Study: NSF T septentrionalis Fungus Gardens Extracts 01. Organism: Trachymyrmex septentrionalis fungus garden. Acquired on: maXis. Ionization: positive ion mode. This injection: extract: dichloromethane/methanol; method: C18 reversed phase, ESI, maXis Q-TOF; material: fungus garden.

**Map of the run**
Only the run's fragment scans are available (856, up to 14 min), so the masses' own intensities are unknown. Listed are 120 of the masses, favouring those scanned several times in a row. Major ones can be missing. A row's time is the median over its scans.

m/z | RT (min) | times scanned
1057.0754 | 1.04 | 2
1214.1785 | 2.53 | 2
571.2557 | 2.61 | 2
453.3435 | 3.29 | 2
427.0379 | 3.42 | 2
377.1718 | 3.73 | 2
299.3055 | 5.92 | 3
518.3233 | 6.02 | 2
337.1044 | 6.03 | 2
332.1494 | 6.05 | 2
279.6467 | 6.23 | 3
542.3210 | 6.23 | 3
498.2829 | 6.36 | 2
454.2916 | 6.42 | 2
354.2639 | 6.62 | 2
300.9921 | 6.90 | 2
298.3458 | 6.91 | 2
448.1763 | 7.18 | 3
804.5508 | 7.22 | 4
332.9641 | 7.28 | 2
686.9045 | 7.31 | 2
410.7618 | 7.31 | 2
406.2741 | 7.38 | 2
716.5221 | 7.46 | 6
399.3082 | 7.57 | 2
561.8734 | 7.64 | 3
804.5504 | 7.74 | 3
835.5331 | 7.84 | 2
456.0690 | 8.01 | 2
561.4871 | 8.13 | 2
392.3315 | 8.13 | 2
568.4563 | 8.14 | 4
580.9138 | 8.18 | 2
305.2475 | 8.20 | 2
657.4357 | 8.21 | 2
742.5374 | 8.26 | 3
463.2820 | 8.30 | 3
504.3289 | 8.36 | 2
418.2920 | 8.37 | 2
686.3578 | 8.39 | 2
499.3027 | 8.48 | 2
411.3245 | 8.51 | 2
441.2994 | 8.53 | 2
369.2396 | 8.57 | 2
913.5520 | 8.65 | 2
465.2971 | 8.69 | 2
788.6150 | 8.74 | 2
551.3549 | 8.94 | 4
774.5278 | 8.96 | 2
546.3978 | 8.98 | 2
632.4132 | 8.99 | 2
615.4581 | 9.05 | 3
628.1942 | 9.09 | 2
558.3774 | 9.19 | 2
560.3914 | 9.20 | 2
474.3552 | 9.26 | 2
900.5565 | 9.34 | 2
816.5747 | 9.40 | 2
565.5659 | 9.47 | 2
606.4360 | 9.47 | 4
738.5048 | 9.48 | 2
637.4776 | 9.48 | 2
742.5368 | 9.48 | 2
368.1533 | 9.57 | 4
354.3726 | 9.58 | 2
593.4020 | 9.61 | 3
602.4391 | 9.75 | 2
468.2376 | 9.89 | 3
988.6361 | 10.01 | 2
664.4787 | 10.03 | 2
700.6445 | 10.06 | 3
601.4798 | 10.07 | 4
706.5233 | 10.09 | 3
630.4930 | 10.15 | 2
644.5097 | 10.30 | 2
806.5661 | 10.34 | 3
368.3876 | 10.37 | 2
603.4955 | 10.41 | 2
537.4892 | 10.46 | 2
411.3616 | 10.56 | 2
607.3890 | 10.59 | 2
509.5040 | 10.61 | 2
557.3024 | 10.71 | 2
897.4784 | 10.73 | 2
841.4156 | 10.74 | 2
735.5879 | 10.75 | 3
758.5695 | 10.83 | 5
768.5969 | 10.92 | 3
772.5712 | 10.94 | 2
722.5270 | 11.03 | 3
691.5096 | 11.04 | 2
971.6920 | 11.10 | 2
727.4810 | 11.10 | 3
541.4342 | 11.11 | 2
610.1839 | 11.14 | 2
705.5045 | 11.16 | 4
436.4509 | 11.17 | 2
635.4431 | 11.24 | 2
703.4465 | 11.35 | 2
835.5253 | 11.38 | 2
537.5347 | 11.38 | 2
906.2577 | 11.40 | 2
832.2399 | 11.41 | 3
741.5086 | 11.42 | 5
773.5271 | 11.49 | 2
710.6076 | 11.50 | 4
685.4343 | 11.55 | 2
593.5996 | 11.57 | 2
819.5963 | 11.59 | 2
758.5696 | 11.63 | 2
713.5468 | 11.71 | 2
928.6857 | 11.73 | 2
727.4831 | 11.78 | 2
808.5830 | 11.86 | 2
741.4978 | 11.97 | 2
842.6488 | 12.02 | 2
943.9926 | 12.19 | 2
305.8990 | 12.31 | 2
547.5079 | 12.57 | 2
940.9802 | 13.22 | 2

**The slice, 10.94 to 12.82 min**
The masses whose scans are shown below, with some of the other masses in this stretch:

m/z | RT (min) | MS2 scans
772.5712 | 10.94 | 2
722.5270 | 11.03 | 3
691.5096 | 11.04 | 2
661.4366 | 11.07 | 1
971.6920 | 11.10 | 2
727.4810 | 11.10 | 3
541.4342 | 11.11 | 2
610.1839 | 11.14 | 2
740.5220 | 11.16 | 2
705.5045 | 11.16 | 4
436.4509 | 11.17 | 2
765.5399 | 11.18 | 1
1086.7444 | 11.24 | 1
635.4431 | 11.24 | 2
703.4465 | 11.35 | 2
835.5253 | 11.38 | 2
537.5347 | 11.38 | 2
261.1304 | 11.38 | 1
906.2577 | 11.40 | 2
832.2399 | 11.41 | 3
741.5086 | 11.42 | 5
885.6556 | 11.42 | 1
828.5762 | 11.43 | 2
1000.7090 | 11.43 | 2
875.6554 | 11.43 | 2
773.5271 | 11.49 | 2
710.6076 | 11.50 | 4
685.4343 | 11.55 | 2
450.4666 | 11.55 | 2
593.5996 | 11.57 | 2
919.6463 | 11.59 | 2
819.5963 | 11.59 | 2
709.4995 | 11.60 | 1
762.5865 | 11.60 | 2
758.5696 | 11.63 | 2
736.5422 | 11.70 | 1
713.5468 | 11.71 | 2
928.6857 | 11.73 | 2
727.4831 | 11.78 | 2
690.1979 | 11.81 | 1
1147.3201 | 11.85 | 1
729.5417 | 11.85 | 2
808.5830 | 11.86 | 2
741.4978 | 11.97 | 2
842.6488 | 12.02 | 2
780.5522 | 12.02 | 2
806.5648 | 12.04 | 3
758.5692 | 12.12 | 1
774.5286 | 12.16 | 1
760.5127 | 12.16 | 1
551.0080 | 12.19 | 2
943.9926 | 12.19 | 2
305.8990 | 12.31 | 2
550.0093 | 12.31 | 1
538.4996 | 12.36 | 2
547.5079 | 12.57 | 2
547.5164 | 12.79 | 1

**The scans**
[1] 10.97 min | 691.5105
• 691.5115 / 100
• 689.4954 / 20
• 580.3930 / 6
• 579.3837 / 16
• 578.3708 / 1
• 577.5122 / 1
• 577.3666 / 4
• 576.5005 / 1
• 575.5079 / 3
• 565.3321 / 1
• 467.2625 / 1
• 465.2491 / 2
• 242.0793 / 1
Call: Tentative composition C39H72NaO8+. This ion alone may not settle the call.

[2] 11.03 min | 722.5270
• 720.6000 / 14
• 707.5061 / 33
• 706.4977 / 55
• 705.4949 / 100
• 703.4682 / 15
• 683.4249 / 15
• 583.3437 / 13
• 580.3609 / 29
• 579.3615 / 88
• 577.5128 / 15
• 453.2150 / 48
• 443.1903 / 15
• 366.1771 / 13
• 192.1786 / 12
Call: Tentative composition C45H73NO4P+. This ion alone may not settle the call.

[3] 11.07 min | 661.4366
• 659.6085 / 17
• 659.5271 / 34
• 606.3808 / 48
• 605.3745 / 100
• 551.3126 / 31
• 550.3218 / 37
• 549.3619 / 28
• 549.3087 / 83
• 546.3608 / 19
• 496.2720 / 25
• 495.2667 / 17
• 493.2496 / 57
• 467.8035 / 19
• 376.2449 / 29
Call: Losses from the precursor: C4H8 to 605.3745.

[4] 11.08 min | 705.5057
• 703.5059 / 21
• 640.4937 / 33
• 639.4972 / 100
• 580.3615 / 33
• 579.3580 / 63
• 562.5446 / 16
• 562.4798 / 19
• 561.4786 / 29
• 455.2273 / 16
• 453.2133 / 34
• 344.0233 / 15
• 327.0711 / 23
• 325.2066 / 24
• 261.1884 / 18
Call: Tentative composition C38H74O9P+. This ion alone may not settle the call.

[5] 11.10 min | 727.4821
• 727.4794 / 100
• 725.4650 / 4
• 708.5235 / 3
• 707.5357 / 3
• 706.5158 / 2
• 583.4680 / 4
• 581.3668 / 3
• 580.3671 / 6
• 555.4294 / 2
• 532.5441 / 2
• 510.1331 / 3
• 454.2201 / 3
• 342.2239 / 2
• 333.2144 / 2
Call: Tentative composition C45H69NaO4P+. This ion alone may not settle the call.

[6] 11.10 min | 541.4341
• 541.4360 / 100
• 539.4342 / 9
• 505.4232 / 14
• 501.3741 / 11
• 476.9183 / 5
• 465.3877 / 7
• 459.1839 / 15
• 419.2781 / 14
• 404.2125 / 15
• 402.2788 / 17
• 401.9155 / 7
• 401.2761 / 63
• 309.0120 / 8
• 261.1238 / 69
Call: Tentative composition C30H63NaO4P+. A better scan would help confirm this.

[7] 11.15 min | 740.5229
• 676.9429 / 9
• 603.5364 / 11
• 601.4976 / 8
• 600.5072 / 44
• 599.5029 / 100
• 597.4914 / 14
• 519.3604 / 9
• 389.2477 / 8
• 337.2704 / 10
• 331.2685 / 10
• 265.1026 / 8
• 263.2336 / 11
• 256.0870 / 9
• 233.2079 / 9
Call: [M+H]+ of PE 36:4, C41H74NO8P (rule-based lipid annotation). Only the total of carbons and double bonds is known.
Assigned peaks: 603.5364 C39H71O4+ (C2H4NO4P lost); 599.5029 C39H67O4+ (C2H8NO4P lost); 519.3604 C31H52O4P+; 389.2477 C27H33O2+

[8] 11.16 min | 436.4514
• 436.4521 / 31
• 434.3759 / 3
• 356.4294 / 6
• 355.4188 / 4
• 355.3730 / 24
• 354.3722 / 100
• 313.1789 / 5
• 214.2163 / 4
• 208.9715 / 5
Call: Ion formula C29H58NO+; adduct and structure open. A better scan would help confirm this. (p = 0.93).
Assigned peaks: 436.4521 C29H58NO+ (precursor); 354.3722 C23H48NO+ (C6H10 lost)

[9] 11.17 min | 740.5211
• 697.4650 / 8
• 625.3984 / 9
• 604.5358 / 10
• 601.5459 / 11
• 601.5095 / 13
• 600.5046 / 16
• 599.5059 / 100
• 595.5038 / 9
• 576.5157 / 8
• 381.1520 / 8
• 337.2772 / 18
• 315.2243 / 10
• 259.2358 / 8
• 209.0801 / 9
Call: Lipid: PE 36:4 (C41H74NO8P, [M+H]+).
Assigned peaks: 576.5157 C40H66NO+; 337.2772 C24H35N+•; 209.0801 C11H13O4+

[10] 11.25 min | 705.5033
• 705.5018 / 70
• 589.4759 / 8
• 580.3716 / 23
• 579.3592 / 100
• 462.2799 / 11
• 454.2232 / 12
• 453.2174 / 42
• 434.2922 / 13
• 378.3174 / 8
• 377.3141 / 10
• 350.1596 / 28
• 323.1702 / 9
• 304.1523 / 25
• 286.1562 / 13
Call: Tentative composition C45H70O4P+. A better scan would help confirm this. (p = 0.68).
Candidates for C45H69O4P [M+H]+, with the chance of each: tris(4-nonylphenyl) phosphate, CCCCCCCCCc1ccc(OP(=O)(Oc2ccc(CCCCCCCCC)cc2)Oc2ccc(CCCCCCCCC)cc2)cc1: 0.05; tris(2-nonylphenyl) phosphate, CCCCCCCCCc1ccccc1OP(=O)(Oc1ccccc1CCCCCCCCC)Oc1ccccc1CCCCCCCCC: 0.05; not listed: 0.90
Assigned peaks: 579.3592 C36H52O4P+ (C9H18 lost); 453.2174 C27H34O4P+; 434.2922 C26H43O3P+•

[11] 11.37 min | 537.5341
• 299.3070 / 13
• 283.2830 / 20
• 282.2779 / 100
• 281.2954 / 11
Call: [M+H]+ of C34H68N2O2; a weak lead is N-[2-(hexadecanoylamino)ethyl]hexadecanamide, CCCCCCCCCCCCCCCC(=O)NCCNC(=O)CCCCCCCCCCCCCCC or something close to it. (p = 0.59). Likely class: Fatty Acyls. A better scan would help confirm this.
Assigned peaks: 282.2779 C18H36NO+; 281.2954 C18H37N2+

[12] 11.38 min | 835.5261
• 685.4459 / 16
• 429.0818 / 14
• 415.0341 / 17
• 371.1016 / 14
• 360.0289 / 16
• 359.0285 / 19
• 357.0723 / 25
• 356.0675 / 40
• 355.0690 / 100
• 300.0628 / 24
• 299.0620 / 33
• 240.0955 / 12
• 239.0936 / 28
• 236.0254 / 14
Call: Likely siloxane background ion. (p = 0.95)

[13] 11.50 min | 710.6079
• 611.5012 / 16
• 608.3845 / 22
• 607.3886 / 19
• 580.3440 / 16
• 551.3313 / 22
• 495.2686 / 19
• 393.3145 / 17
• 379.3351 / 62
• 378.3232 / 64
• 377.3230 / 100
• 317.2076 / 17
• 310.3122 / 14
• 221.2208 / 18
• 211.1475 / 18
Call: Tentative composition C46H80NO4+.

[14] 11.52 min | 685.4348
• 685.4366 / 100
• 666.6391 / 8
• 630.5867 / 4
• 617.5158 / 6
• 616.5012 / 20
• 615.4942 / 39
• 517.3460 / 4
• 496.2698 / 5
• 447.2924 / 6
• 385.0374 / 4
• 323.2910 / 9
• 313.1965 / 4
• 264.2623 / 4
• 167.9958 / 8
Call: Ion formula C42H63NaO4P+; adduct and structure open. This ion alone may not settle the call.

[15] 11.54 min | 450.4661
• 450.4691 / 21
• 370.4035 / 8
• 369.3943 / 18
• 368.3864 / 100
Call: Tentative composition C30H60NO+. A better scan would help confirm this.

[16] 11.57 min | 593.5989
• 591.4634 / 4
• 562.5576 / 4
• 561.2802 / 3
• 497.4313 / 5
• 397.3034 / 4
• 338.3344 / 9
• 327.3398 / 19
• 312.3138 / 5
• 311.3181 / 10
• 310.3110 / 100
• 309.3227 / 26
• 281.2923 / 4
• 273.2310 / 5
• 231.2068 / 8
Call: C38H77N2O2+; most likely C38H76N2O2 as [M+H]+. No structure assigned. A better scan would help confirm this. (p = 0.81).
Candidates for C38H76N2O2 [M+H]+, with the chance of each: CCCCCCCCCCCCCCCCCC(=O)NCCNC(=O)CCCCCCCCCCCCCCCCC: 0.35; CC(C)CCCCCCCCCCCCCCC(=O)NCCNC(=O)CCCCCCCCCCCCCCC(C)C: 0.04; not listed: 0.61
Assigned peaks: 562.5576 C37H72NO2+ (CH5N lost); 310.3110 C20H40NO+; 231.2068 C12H27N2O2+

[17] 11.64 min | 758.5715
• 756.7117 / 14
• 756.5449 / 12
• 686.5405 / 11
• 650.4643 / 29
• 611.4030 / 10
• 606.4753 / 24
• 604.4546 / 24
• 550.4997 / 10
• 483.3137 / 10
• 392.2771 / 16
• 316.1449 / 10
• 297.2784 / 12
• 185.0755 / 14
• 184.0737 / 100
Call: phosphatidylcholine; PC 34:2; C42H80NO8P; [M+H]+.
Assigned peaks: 606.4753 C37H67O4P+•; 297.2784 C19H37O2+; 184.0737 C5H15NO4P+

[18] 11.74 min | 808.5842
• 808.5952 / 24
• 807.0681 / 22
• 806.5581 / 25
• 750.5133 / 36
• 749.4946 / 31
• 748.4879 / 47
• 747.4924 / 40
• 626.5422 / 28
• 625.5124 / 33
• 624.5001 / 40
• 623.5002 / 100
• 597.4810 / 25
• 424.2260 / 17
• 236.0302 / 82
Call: Tentative composition C44H84NNaO8P+. A better scan would help confirm this. (p = 0.72).
Assigned peaks: 750.5133 C41H76NaO8P+•; 236.0302 C5H12NNaO6P+

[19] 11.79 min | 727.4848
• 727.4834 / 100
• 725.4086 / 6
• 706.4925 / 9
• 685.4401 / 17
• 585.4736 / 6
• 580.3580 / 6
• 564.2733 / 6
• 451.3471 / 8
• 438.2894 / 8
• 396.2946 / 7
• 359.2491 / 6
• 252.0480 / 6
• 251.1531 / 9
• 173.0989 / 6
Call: Losses from the precursor: C3H6 to 685.4401.

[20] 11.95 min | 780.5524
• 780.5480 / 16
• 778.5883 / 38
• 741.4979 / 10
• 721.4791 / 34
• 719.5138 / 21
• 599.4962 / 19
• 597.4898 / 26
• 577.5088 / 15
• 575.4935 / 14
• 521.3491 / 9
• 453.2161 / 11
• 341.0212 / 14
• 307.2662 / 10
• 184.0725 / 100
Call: Likely the lipid PC 36:5 (C44H78NO8P, [M+H]+). (p = 0.74).
Assigned peaks: 780.5480 C44H79NO8P+ (precursor); 721.4791 C41H70O8P+ (C3H9N lost); 184.0725 C5H15NO4P+

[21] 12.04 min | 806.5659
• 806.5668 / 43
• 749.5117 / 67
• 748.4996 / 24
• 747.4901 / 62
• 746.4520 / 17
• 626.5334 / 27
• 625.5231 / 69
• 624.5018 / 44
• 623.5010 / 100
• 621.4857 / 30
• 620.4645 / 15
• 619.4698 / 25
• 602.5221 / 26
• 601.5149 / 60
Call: Tentatively the lipid PC O-36:4;O (C44H82NO8P, [M+Na]+). (p = 0.57).
Assigned peaks: 806.5668 C44H82NNaO8P+ (precursor); 748.4996 C41H74NaO8P+•; 747.4901 C41H73NaO8P+ (C3H9N lost); 601.5149 C37H70NaO4+

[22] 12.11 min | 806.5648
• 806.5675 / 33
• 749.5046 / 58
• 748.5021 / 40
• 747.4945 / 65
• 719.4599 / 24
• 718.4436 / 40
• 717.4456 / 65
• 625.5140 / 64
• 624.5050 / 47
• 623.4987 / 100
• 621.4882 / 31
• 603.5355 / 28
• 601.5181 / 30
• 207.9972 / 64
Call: Tentative composition C44H82NNaO8P+. (p = 0.68). Likely class: Glycerophospholipids.
Assigned peaks: 806.5675 C44H82NNaO8P+ (precursor); 748.5021 C41H74NaO8P+•; 747.4945 C41H73NaO8P+ (C3H9N lost); 719.4599 C39H69NaO8P+ (C5H13N lost); 621.4882 C41H65O4+; 603.5355 C39H71O4+; 207.9972 C3H8NNaO6P+

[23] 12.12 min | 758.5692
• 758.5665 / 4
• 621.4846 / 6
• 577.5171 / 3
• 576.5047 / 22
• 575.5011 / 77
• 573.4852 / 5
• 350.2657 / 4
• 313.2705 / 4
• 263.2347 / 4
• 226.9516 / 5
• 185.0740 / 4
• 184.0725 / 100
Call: Lipid: PC 34:2 (C42H80NO8P, [M+H]+). Sum composition; the individual chains are not resolved.
Assigned peaks: 758.5665 C42H81NO8P+ (precursor); 575.5011 C37H67O4+ (C5H14NO4P lost); 573.4852 C37H65O4+; 184.0725 C5H15NO4P+

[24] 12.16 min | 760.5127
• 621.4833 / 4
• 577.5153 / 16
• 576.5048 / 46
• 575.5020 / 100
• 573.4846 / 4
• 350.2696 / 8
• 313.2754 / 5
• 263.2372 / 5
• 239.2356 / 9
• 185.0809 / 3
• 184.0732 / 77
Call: Fragments are those of a phosphatidylserine. Mass fits PS 34:2, C40H74NO10P, as [M+H]+.
Assigned peaks: 621.4833 C34H70O7P+ (C6H5NO3 lost); 575.5020 C37H67O4+ (C3H8NO6P lost); 573.4846 C37H65O4+ (C3H10NO6P lost); 350.2696 C21H36NO3+; 263.2372 C18H31O+; 239.2356 C16H31O+

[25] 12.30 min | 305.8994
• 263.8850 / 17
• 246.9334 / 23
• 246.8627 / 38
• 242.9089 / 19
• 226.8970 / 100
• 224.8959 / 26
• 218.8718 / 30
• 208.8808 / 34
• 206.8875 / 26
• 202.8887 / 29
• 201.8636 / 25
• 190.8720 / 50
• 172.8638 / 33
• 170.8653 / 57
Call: Likely inorganic or metal-containing ion. (p = 0.65)

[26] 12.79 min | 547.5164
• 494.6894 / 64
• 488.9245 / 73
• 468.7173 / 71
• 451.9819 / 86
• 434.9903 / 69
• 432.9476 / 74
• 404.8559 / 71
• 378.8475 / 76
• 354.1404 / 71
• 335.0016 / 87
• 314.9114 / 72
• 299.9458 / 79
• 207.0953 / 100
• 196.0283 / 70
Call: Likely inorganic or metal-containing ion. (p = 0.65)

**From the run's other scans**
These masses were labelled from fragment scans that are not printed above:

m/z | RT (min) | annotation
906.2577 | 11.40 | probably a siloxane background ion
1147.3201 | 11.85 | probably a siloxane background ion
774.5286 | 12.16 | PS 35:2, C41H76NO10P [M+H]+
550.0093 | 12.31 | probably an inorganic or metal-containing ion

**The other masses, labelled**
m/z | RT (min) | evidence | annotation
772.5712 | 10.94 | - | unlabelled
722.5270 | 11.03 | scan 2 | tentatively C45H73NO4P+
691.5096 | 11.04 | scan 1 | tentatively C39H72NaO8+
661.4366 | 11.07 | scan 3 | unlabelled
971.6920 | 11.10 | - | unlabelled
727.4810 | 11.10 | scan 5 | tentatively C45H69NaO4P+
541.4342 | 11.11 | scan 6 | tentatively C30H63NaO4P+
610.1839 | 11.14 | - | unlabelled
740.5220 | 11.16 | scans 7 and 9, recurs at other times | PE 36:4, C41H74NO8P [M+H]+ (perhaps background, or a peak's tail)
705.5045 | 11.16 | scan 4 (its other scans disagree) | tentatively C38H74O9P+
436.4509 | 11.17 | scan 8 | probably C29H58NO+
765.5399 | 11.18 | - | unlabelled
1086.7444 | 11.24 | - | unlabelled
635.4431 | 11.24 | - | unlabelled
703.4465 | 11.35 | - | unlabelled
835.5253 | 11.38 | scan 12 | probably a siloxane background ion
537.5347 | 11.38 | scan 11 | tentatively N-[2-(hexadecanoylamino)ethyl]hexadecanamide or an isomer, C34H68N2O2 [M+H]+, usually a lab contaminant
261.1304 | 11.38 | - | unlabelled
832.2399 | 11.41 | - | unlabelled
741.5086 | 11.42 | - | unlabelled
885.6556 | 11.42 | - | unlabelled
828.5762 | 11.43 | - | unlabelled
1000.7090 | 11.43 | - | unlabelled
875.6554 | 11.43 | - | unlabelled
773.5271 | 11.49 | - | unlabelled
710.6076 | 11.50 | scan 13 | tentatively C46H80NO4+
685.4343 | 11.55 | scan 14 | probably C42H63NaO4P+
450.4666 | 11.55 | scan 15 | tentatively C30H60NO+
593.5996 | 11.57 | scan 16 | probably C38H76N2O2 [M+H]+
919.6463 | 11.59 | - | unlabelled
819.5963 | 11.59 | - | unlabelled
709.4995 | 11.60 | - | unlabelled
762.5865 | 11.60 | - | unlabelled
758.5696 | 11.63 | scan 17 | PC 34:2, C42H80NO8P [M+H]+
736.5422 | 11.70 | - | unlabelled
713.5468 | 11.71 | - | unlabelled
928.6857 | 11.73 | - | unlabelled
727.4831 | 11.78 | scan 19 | unlabelled
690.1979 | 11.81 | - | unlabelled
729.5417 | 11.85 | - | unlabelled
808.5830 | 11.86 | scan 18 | tentatively C44H84NNaO8P+
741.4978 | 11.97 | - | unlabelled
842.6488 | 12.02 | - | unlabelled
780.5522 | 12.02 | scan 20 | likely PC 36:5, C44H78NO8P [M+H]+
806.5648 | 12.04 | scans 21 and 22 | tentatively PC O-36:4;O, C44H82NO8P [M+Na]+
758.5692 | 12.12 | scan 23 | PC 34:2, C42H80NO8P [M+H]+
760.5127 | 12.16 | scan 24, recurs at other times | PS 34:2, C40H74NO10P [M+H]+ (perhaps background, or a peak's tail)
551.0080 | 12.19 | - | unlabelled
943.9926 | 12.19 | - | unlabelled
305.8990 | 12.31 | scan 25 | probably an inorganic or metal-containing ion
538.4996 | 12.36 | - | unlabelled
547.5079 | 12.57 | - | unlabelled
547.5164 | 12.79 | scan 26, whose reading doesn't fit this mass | unlabelled